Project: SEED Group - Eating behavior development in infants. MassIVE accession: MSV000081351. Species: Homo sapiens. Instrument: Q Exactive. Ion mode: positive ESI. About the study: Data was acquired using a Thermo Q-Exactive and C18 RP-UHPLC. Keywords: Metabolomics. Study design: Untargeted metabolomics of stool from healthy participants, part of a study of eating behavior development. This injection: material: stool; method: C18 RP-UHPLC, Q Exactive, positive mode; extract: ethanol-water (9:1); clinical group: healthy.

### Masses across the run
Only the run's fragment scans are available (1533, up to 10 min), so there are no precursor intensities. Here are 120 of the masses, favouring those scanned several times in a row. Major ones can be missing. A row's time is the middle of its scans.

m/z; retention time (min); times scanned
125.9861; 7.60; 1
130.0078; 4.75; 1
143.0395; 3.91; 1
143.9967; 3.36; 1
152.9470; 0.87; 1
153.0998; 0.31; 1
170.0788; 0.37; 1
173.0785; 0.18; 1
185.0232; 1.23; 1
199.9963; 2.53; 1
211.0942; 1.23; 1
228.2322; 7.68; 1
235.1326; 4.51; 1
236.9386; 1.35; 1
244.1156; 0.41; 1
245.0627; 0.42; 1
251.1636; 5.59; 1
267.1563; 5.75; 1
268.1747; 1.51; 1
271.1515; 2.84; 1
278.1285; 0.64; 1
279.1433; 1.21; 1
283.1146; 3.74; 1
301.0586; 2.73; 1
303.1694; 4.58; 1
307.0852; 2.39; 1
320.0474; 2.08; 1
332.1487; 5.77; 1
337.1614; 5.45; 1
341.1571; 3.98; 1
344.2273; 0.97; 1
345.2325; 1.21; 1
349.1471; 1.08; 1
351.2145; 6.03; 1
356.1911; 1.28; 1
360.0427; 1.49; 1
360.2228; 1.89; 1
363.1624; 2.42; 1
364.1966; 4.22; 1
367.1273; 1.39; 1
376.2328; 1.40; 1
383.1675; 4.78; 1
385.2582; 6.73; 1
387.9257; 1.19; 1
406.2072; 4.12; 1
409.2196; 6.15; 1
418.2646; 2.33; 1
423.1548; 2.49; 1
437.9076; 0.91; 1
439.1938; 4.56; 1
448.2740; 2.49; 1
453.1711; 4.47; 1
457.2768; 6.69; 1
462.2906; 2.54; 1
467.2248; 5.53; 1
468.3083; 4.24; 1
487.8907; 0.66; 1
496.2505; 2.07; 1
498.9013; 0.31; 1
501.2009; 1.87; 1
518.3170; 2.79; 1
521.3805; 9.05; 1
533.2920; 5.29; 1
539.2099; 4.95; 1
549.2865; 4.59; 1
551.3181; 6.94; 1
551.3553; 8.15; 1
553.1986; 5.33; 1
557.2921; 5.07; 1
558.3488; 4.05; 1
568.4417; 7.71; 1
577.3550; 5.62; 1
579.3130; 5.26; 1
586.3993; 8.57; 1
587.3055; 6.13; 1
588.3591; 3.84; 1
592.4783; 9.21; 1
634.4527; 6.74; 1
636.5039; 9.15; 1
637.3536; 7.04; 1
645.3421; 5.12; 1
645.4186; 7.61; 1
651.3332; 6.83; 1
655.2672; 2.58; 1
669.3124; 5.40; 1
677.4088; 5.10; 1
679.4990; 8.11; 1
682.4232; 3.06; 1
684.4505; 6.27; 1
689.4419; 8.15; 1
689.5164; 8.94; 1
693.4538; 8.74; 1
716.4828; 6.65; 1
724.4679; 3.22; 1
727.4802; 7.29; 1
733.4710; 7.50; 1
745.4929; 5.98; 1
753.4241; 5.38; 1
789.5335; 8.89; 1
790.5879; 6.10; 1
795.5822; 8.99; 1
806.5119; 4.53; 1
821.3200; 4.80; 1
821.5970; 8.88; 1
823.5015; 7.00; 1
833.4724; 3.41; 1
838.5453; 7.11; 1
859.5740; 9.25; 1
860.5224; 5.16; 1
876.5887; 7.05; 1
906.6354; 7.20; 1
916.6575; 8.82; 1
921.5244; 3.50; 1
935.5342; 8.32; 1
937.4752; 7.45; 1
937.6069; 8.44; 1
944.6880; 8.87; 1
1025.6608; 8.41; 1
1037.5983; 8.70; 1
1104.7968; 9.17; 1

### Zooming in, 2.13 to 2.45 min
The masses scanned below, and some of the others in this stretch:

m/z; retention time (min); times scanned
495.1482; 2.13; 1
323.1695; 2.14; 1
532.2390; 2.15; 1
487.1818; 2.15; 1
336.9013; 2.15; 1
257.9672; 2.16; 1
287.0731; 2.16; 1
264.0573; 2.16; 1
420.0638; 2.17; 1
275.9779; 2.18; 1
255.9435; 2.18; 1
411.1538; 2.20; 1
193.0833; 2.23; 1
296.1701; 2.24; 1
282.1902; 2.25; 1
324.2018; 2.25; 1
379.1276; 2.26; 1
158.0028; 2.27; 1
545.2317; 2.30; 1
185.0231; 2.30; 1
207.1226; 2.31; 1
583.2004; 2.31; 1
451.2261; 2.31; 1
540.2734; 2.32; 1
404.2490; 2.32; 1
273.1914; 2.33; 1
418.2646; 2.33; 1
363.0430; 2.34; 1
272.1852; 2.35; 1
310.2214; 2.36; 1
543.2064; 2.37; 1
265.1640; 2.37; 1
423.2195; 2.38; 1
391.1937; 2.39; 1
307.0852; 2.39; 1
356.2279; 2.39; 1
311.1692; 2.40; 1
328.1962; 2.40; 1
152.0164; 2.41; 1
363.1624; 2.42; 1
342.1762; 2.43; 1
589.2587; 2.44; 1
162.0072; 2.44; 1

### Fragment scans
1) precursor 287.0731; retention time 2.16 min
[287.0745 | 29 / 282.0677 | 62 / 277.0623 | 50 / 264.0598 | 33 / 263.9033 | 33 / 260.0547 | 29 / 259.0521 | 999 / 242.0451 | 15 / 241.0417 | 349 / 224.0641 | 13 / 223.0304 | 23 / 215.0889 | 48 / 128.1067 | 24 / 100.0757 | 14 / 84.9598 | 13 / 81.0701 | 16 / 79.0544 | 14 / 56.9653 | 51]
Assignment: Reads as metal adduct ion.

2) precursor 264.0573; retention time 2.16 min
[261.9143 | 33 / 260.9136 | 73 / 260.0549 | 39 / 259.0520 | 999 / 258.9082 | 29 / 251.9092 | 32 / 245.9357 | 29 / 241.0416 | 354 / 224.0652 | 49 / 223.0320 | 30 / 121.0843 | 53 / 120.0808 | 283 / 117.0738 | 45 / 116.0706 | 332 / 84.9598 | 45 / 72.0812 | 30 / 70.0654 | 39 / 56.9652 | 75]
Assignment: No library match. Formula: undetermined. By mass alone: 116.0706 C5H10NO2+.

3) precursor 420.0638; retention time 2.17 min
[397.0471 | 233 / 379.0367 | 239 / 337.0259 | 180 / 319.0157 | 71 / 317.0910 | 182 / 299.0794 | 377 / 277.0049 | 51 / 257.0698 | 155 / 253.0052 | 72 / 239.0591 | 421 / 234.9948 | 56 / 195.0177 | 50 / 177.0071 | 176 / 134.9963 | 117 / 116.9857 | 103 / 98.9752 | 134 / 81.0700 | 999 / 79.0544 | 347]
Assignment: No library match. Formula: undetermined. By mass alone: 81.0700 C6H9+, 79.0544 C6H7+.

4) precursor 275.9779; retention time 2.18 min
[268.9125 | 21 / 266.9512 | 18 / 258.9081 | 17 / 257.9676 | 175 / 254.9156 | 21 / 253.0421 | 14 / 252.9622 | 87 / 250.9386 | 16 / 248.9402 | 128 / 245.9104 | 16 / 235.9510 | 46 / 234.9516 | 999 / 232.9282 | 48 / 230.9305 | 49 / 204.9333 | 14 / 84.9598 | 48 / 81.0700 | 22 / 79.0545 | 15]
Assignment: Reads as inorganic or metal-containing ion.

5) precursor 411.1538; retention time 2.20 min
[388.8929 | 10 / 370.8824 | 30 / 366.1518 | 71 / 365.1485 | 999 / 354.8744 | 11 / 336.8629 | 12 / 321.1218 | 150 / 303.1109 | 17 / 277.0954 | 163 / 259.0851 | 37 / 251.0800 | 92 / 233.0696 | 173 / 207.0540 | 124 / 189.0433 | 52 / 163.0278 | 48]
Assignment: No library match. Tentative formulas, best first: C18H29NaO7P+ 0.60. If right, neutral C18H29O7P, [M+Na]+. Under C18H29NaO7P+: assigned ions: 365.1485 C17H27NaO5P+, 321.1218 C15H23NaO4P+, 277.0954 C13H19NaO3P+, 251.0800 C11H17NaO3P+. Neutral losses: CH2O2 to 365.1485.

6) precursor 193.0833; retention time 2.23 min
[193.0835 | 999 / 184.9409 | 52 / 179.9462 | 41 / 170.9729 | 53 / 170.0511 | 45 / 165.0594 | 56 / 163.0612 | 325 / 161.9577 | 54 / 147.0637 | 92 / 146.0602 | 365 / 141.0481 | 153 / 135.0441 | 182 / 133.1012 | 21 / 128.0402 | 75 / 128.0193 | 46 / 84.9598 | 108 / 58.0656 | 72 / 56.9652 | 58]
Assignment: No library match. Formula: undetermined. By mass alone: 58.0656 C3H8N+.

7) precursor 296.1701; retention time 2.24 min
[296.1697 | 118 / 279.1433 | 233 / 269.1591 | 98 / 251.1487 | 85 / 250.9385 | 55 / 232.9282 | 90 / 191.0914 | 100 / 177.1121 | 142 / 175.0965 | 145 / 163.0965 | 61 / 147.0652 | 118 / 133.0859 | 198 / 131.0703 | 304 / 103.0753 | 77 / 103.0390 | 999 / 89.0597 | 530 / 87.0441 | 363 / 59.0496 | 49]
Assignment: Tentatively 1,4,7,10,13,16-hexaoxacyclooctadecan-2-one, O=C1COCCOCCOCCOCCOCCO1 (C12H22O7, [M+NH4]+).
Peak formulas, by exact mass:
296.1697 precursor
279.1433 C12H23O7+ (NH3 lost)
269.1591 C11H25O7+ (HCN lost)
251.1487 C11H23O6+ (CH3NO lost)
191.0914 C8H15O5+
177.1121 C8H17O4+
175.0965 C8H15O4+
163.0965 C7H15O4+
147.0652 C6H11O4+
131.0703 C6H11O3+
103.0753 C5H11O2+
103.0390 C4H7O3+
89.0597 C4H9O2+
87.0441 C4H7O2+
59.0496 C3H7O+
Structure candidates for C12H22O7 [M+NH4]+, most likely first:
1,4,7,10,13,16-hexaoxacyclooctadecan-2-one, O=C1COCCOCCOCCOCCOCCO1 (0.66)
none of these (0.34)

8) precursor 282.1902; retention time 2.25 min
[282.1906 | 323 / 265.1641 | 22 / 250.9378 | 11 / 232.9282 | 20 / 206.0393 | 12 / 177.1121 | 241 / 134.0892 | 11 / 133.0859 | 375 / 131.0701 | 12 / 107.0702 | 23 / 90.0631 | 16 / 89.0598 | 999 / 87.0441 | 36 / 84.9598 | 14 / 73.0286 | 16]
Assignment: [M+NH4]+ of C12H24O6, probably 18-Crown-6, C1COCCOCCOCCOCCOCCO1. Class: Organooxygen compounds.
Peak formulas, by exact mass:
282.1906 precursor
177.1121 C8H17O4+
89.0598 C4H9O2+
Structure candidates for C12H24O6 [M+NH4]+, most likely first:
18-Crown-6, C1COCCOCCOCCOCCOCCO1 (0.79)
none of these (0.21)

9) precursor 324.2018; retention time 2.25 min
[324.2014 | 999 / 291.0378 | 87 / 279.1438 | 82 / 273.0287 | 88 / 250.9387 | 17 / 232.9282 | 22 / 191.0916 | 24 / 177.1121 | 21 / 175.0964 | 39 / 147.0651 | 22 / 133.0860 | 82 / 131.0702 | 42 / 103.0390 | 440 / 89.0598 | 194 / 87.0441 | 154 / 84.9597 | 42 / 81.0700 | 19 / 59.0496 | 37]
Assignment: Best ion formula, uncertain: C14H30NO7+. Another ion of the same compound would help confirm this.
Peak formulas, by exact mass:
324.2014 precursor
279.1438 C12H23O7+ (C2H7N lost)
191.0916 C8H15O5+
177.1121 C8H17O4+
175.0964 C8H15O4+
147.0651 C6H11O4+
131.0702 C6H11O3+
103.0390 C4H7O3+
89.0598 C4H9O2+
87.0441 C4H7O2+
81.0700 C6H9+
59.0496 C3H7O+

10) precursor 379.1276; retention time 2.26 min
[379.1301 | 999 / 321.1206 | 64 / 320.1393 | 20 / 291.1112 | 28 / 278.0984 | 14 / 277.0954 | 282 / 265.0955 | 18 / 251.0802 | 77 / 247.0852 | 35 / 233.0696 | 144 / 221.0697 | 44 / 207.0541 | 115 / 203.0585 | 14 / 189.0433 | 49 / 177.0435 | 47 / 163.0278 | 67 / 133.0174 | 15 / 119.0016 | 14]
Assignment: Reads as metal adduct ion.

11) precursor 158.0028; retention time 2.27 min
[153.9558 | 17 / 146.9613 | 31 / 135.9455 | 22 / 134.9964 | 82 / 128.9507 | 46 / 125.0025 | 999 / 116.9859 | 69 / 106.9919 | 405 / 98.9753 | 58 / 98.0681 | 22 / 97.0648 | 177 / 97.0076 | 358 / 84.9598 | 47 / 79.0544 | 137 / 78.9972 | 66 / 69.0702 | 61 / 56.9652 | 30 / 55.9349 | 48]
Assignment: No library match. Formula: undetermined.

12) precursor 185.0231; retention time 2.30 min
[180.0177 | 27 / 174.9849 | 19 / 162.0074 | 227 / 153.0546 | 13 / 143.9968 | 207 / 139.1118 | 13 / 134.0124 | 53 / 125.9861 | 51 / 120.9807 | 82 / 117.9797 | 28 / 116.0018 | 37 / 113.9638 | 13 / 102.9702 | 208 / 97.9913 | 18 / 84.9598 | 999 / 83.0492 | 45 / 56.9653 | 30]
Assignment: Reads as calcium adduct ion (CaC5H9N2O3+).

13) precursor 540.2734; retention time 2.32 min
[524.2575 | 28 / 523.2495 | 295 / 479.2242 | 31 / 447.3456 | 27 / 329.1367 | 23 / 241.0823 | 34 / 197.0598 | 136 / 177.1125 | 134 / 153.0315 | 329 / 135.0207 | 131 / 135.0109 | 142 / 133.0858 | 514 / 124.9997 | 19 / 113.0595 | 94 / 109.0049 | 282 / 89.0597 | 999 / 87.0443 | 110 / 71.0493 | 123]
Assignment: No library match. Formula: undetermined. By mass alone: 113.0595 C6H9O2+, 89.0597 C4H9O2+, 87.0443 C4H7O2+, 71.0493 C4H7O+. Commonly read as 89.0597 (polyethylene glycol unit), though other structures fit.

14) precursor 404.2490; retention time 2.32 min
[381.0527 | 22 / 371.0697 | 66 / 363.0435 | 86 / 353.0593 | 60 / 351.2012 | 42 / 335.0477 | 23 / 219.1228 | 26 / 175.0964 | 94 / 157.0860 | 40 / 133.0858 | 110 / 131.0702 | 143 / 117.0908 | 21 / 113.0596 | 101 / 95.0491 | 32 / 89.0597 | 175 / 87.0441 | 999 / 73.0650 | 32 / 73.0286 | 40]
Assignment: Best ion formula, uncertain: C16H38NO10+. Another ion of the same compound would help confirm this.
Peak formulas, by exact mass:
351.2012 C16H31O8+ (2 H2O + NH3 lost)
175.0964 C8H15O4+
131.0702 C6H11O3+
113.0596 C6H9O2+
89.0597 C4H9O2+
87.0441 C4H7O2+

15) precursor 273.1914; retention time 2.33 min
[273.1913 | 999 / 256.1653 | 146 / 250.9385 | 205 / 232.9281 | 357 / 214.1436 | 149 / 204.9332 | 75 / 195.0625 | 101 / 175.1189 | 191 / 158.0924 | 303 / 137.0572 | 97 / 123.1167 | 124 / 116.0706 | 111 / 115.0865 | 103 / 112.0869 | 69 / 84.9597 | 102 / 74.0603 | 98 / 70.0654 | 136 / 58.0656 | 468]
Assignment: Ion C12H25N4O3+, likely [M+H]+ of C12H24N4O3; structure open. Class: Carboxylic acids and derivatives.
Peak formulas, by exact mass:
273.1913 precursor
256.1653 C12H22N3O3+ (NH3 lost)
214.1436 C11H20NO3+ (CH5N3 lost)
175.1189 C6H15N4O2+ (C6H10O lost)
158.0924 C6H12N3O2+
123.1167 C9H15+
116.0706 C5H10NO2+
115.0865 C5H11N2O+
112.0869 C5H10N3+
74.0603 C3H8NO+
70.0654 C4H8N+
58.0656 C3H8N+

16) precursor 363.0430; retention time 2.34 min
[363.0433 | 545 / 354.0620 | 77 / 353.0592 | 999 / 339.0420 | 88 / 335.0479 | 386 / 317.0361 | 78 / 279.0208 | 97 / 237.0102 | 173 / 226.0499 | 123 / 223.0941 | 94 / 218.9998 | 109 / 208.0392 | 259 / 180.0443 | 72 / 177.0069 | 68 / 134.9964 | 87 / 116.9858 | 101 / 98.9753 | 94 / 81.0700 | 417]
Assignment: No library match. Formula: undetermined. Neutral losses: CO to 335.0479. By mass alone: 81.0700 C6H9+.

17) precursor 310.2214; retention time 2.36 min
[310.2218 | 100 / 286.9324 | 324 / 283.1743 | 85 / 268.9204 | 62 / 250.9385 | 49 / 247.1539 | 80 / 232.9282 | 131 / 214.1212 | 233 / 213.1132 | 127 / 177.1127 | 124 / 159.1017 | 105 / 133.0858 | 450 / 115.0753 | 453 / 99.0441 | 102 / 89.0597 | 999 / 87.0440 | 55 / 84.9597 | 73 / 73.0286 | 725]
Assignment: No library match. Tentative formulas, best first: C14H32NO6+ 0.14. By mass alone: 99.0441 C5H7O2+, 89.0597 C4H9O2+, 87.0440 C4H7O2+, 73.0286 C3H5O2+. Commonly read as 89.0597 (polyethylene glycol unit), though other structures fit.

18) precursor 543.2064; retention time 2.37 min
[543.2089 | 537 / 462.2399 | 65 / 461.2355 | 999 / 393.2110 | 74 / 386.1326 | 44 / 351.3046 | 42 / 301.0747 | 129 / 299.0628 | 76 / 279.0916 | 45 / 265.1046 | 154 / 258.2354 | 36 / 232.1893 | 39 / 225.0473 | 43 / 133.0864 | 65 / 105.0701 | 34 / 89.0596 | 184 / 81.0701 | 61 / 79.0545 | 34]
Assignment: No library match. Formula: undetermined. By mass alone: 89.0596 C4H9O2+, 81.0701 C6H9+. Commonly read as 89.0596 (polyethylene glycol unit), though other structures fit.

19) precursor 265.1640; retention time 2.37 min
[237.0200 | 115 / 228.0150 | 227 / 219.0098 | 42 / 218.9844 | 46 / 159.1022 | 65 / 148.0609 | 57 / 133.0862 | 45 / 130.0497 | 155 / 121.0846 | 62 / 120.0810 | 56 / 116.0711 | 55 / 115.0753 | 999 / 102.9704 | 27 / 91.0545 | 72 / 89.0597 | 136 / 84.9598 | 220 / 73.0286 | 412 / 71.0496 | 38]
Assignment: Best ion formula, uncertain: C12H25O6+. Another ion of the same compound would help confirm this.
Peak formulas, by exact mass:
159.1022 C8H15O3+
115.0753 C6H11O2+
91.0545 C7H7+
89.0597 C4H9O2+
73.0286 C3H5O2+

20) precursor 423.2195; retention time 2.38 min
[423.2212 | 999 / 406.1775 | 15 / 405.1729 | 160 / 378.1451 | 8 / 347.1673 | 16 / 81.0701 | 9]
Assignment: Ion formula C17H36NaO10+; adduct and structure open. Another ion of the same compound would help confirm this.

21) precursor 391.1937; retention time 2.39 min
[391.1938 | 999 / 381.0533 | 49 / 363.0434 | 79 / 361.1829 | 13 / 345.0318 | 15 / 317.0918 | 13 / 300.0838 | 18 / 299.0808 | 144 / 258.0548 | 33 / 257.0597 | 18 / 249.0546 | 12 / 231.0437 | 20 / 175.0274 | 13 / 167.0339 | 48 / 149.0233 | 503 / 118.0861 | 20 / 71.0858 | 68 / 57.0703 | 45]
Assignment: Ion C16H32NaO9+, likely [M+Na]+ of C16H32O9; structure open. Another ion of the same compound would help confirm this.
Peak formulas, by exact mass:
391.1938 precursor
167.0339 C8H7O4+
149.0233 C8H5O3+
71.0858 C5H11+
57.0703 C4H9+

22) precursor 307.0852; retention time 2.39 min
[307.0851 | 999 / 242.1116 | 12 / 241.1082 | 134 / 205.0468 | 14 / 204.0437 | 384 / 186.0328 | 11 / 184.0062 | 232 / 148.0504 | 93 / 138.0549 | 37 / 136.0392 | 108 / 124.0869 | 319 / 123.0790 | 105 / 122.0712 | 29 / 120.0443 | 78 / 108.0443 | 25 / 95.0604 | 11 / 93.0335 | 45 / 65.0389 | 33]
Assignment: [M+H]+ of C13H14N4O3S, probably Cc1cc(C)nc(NS(=O)(=O)c2ccc(NC=O)cc2)n1. Class: Benzene and substituted derivatives.
Peak formulas, by exact mass:
307.0851 precursor
241.1082 C13H13N4O+ (H2O2S lost)
204.0437 C6H10N3O3S+
184.0062 C7H6NO3S+ (piece *S(=O)(=O)c1ccc(NC=O)cc1)
148.0504 C7H6N3O+
138.0549 C7H8NO2+
136.0392 C7H6NO2+
124.0869 C6H10N3+ (piece *Nc1nc(C)cc(C)n1)
123.0790 C6H9N3+•
122.0712 C6H8N3+ (piece *Nc1nc(C)cc(C)n1)
120.0443 C7H6NO+ (piece *c1ccc(NC=O)cc1)
108.0443 C6H6NO+
93.0335 C6H5O+
65.0389 C5H5+
Structure candidates for C13H14N4O3S [M+H]+, most likely first:
Cc1cc(C)nc(NS(=O)(=O)c2ccc(NC=O)cc2)n1 (0.73)
none of these (0.27)

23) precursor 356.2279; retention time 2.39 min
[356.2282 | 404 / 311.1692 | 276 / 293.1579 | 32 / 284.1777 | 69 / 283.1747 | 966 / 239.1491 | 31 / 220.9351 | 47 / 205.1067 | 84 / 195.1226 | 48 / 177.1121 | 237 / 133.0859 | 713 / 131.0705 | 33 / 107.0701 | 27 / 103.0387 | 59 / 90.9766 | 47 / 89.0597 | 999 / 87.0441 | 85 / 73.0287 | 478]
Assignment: Best ion formula, uncertain: C15H34NO8+. Another ion of the same compound would help confirm this.
Peak formulas, by exact mass:
356.2282 precursor
311.1692 C13H27O8+ (C2H7N lost)
283.1747 C12H27O7+ (C3H7NO lost)
195.1226 C8H19O5+
177.1121 C8H17O4+
103.0387 C4H7O3+
89.0597 C4H9O2+
87.0441 C4H7O2+
73.0287 C3H5O2+

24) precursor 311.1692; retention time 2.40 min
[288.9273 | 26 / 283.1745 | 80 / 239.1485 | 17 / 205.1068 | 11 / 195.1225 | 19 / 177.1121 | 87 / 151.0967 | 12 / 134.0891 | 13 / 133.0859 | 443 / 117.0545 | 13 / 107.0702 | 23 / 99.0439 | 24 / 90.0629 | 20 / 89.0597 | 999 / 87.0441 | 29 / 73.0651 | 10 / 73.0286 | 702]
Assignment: [M+H]+ of C13H26O8, probably O=COCCOCCOCCOCCOCCOCCO. Class: Carboxylic acids and derivatives.
Peak formulas, by exact mass:
283.1745 C12H27O7+ (CO lost)
177.1121 C8H17O4+ (piece *CCOCCOCCOCCO)
89.0597 C4H9O2+ (piece *CCOCCO)
73.0286 C3H5O2+
Structure candidates for C13H26O8 [M+H]+, most likely first:
O=COCCOCCOCCOCCOCCOCCO (0.71)
O=C(O)CCOCCOCCOCCOCCOCCO (0.03)
none of these (0.26)

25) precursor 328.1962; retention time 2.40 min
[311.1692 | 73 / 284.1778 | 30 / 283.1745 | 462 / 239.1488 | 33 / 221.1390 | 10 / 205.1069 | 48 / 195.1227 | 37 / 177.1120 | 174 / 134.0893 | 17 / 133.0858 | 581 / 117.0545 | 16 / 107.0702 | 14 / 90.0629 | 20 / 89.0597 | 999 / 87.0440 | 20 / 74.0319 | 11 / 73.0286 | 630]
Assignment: Comes out with scan 24, and together they fit one molecule, C13H26O8, as [M+H]+ there and [M+NH4]+ here. [M+NH4]+ of C13H26O8, probably O=COCCOCCOCCOCCOCCOCCO. Class: Carboxylic acids and derivatives.
Peak formulas, by exact mass:
311.1692 C13H27O8+ (NH3 lost)
283.1745 C12H27O7+ (CH3NO lost)
177.1120 C8H17O4+ (piece *CCOCCOCCOCCO)
89.0597 C4H9O2+ (piece *CCOCCO)
73.0286 C3H5O2+
Structure candidates for C13H26O8 [M+NH4]+, most likely first:
O=COCCOCCOCCOCCOCCOCCO (0.75)
none of these (0.25)

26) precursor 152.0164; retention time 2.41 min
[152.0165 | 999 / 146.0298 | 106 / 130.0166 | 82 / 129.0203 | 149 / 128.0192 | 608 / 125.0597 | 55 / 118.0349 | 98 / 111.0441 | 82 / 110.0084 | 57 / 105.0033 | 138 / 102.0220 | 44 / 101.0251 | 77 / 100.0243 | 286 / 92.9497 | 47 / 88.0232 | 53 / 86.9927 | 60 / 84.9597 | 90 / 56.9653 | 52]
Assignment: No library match. Formula: undetermined.

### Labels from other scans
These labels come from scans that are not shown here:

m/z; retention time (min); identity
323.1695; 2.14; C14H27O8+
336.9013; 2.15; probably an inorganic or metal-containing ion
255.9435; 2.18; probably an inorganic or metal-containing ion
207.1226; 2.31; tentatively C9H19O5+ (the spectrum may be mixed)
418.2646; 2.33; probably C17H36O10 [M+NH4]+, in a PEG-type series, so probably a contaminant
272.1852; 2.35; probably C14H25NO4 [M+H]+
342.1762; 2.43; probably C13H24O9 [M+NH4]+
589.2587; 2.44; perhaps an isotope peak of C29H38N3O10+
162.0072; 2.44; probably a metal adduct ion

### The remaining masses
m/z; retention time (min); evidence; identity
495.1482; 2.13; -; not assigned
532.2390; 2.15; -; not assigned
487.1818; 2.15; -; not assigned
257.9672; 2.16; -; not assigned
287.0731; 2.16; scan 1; probably a metal adduct ion
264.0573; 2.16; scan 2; not assigned
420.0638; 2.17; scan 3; not assigned
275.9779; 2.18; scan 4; probably an inorganic or metal-containing ion
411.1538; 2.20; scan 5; not assigned
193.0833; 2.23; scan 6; not assigned
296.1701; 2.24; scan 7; tentatively 1,4,7,10,13,16-hexaoxacyclooctadecan-2-one, C12H22O7 [M+NH4]+, usually a lab contaminant
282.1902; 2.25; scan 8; likely 18-Crown-6, C12H24O6 [M+NH4]+, usually a lab contaminant
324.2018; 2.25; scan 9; tentatively C14H30NO7+
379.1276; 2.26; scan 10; probably a metal adduct ion
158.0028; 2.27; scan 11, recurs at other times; not assigned (perhaps background, or a peak's tail)
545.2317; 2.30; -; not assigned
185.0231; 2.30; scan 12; probably a calcium adduct ion
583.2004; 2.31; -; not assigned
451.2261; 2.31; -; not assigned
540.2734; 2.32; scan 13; not assigned
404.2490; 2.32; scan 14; tentatively C16H38NO10+
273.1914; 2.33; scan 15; probably C12H24N4O3 [M+H]+
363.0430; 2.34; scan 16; not assigned
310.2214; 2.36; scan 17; not assigned
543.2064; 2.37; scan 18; not assigned
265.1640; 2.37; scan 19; tentatively C12H25O6+
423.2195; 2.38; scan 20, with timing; probably [M+Na]+ of the molecule that gives 418.2646 (C17H36O10), in a PEG-type series, so probably a contaminant
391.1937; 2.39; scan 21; probably C16H32O9 [M+Na]+
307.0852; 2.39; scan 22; likely Cc1cc(C)nc(NS(=O)(=O)c2ccc(NC=O)cc2)n1, C13H14N4O3S [M+H]+
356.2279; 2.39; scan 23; tentatively C15H34NO8+, in a PEG-type series, so probably a contaminant
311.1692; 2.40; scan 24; likely O=COCCOCCOCCOCCOCCOCCO, C13H26O8 [M+H]+, usually a lab contaminant
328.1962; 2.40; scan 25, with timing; probably [M+NH4]+ of the molecule that gives 311.1692 (likely O=COCCOCCOCCOCCOCCOCCO), usually a lab contaminant
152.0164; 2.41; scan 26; not assigned
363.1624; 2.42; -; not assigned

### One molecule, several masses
- At 2.33 min, 2 masses probably come from one molecule, C17H36O10, in a PEG-type series, so probably a contaminant: 418.2646 [M+NH4]+ and 423.2195 [M+Na]+.
- At 2.40 min, 2 masses probably come from one molecule, likely O=COCCOCCOCCOCCOCCOCCO (C13H26O8), usually a lab contaminant: 311.1692 [M+H]+ and 328.1962 [M+NH4]+.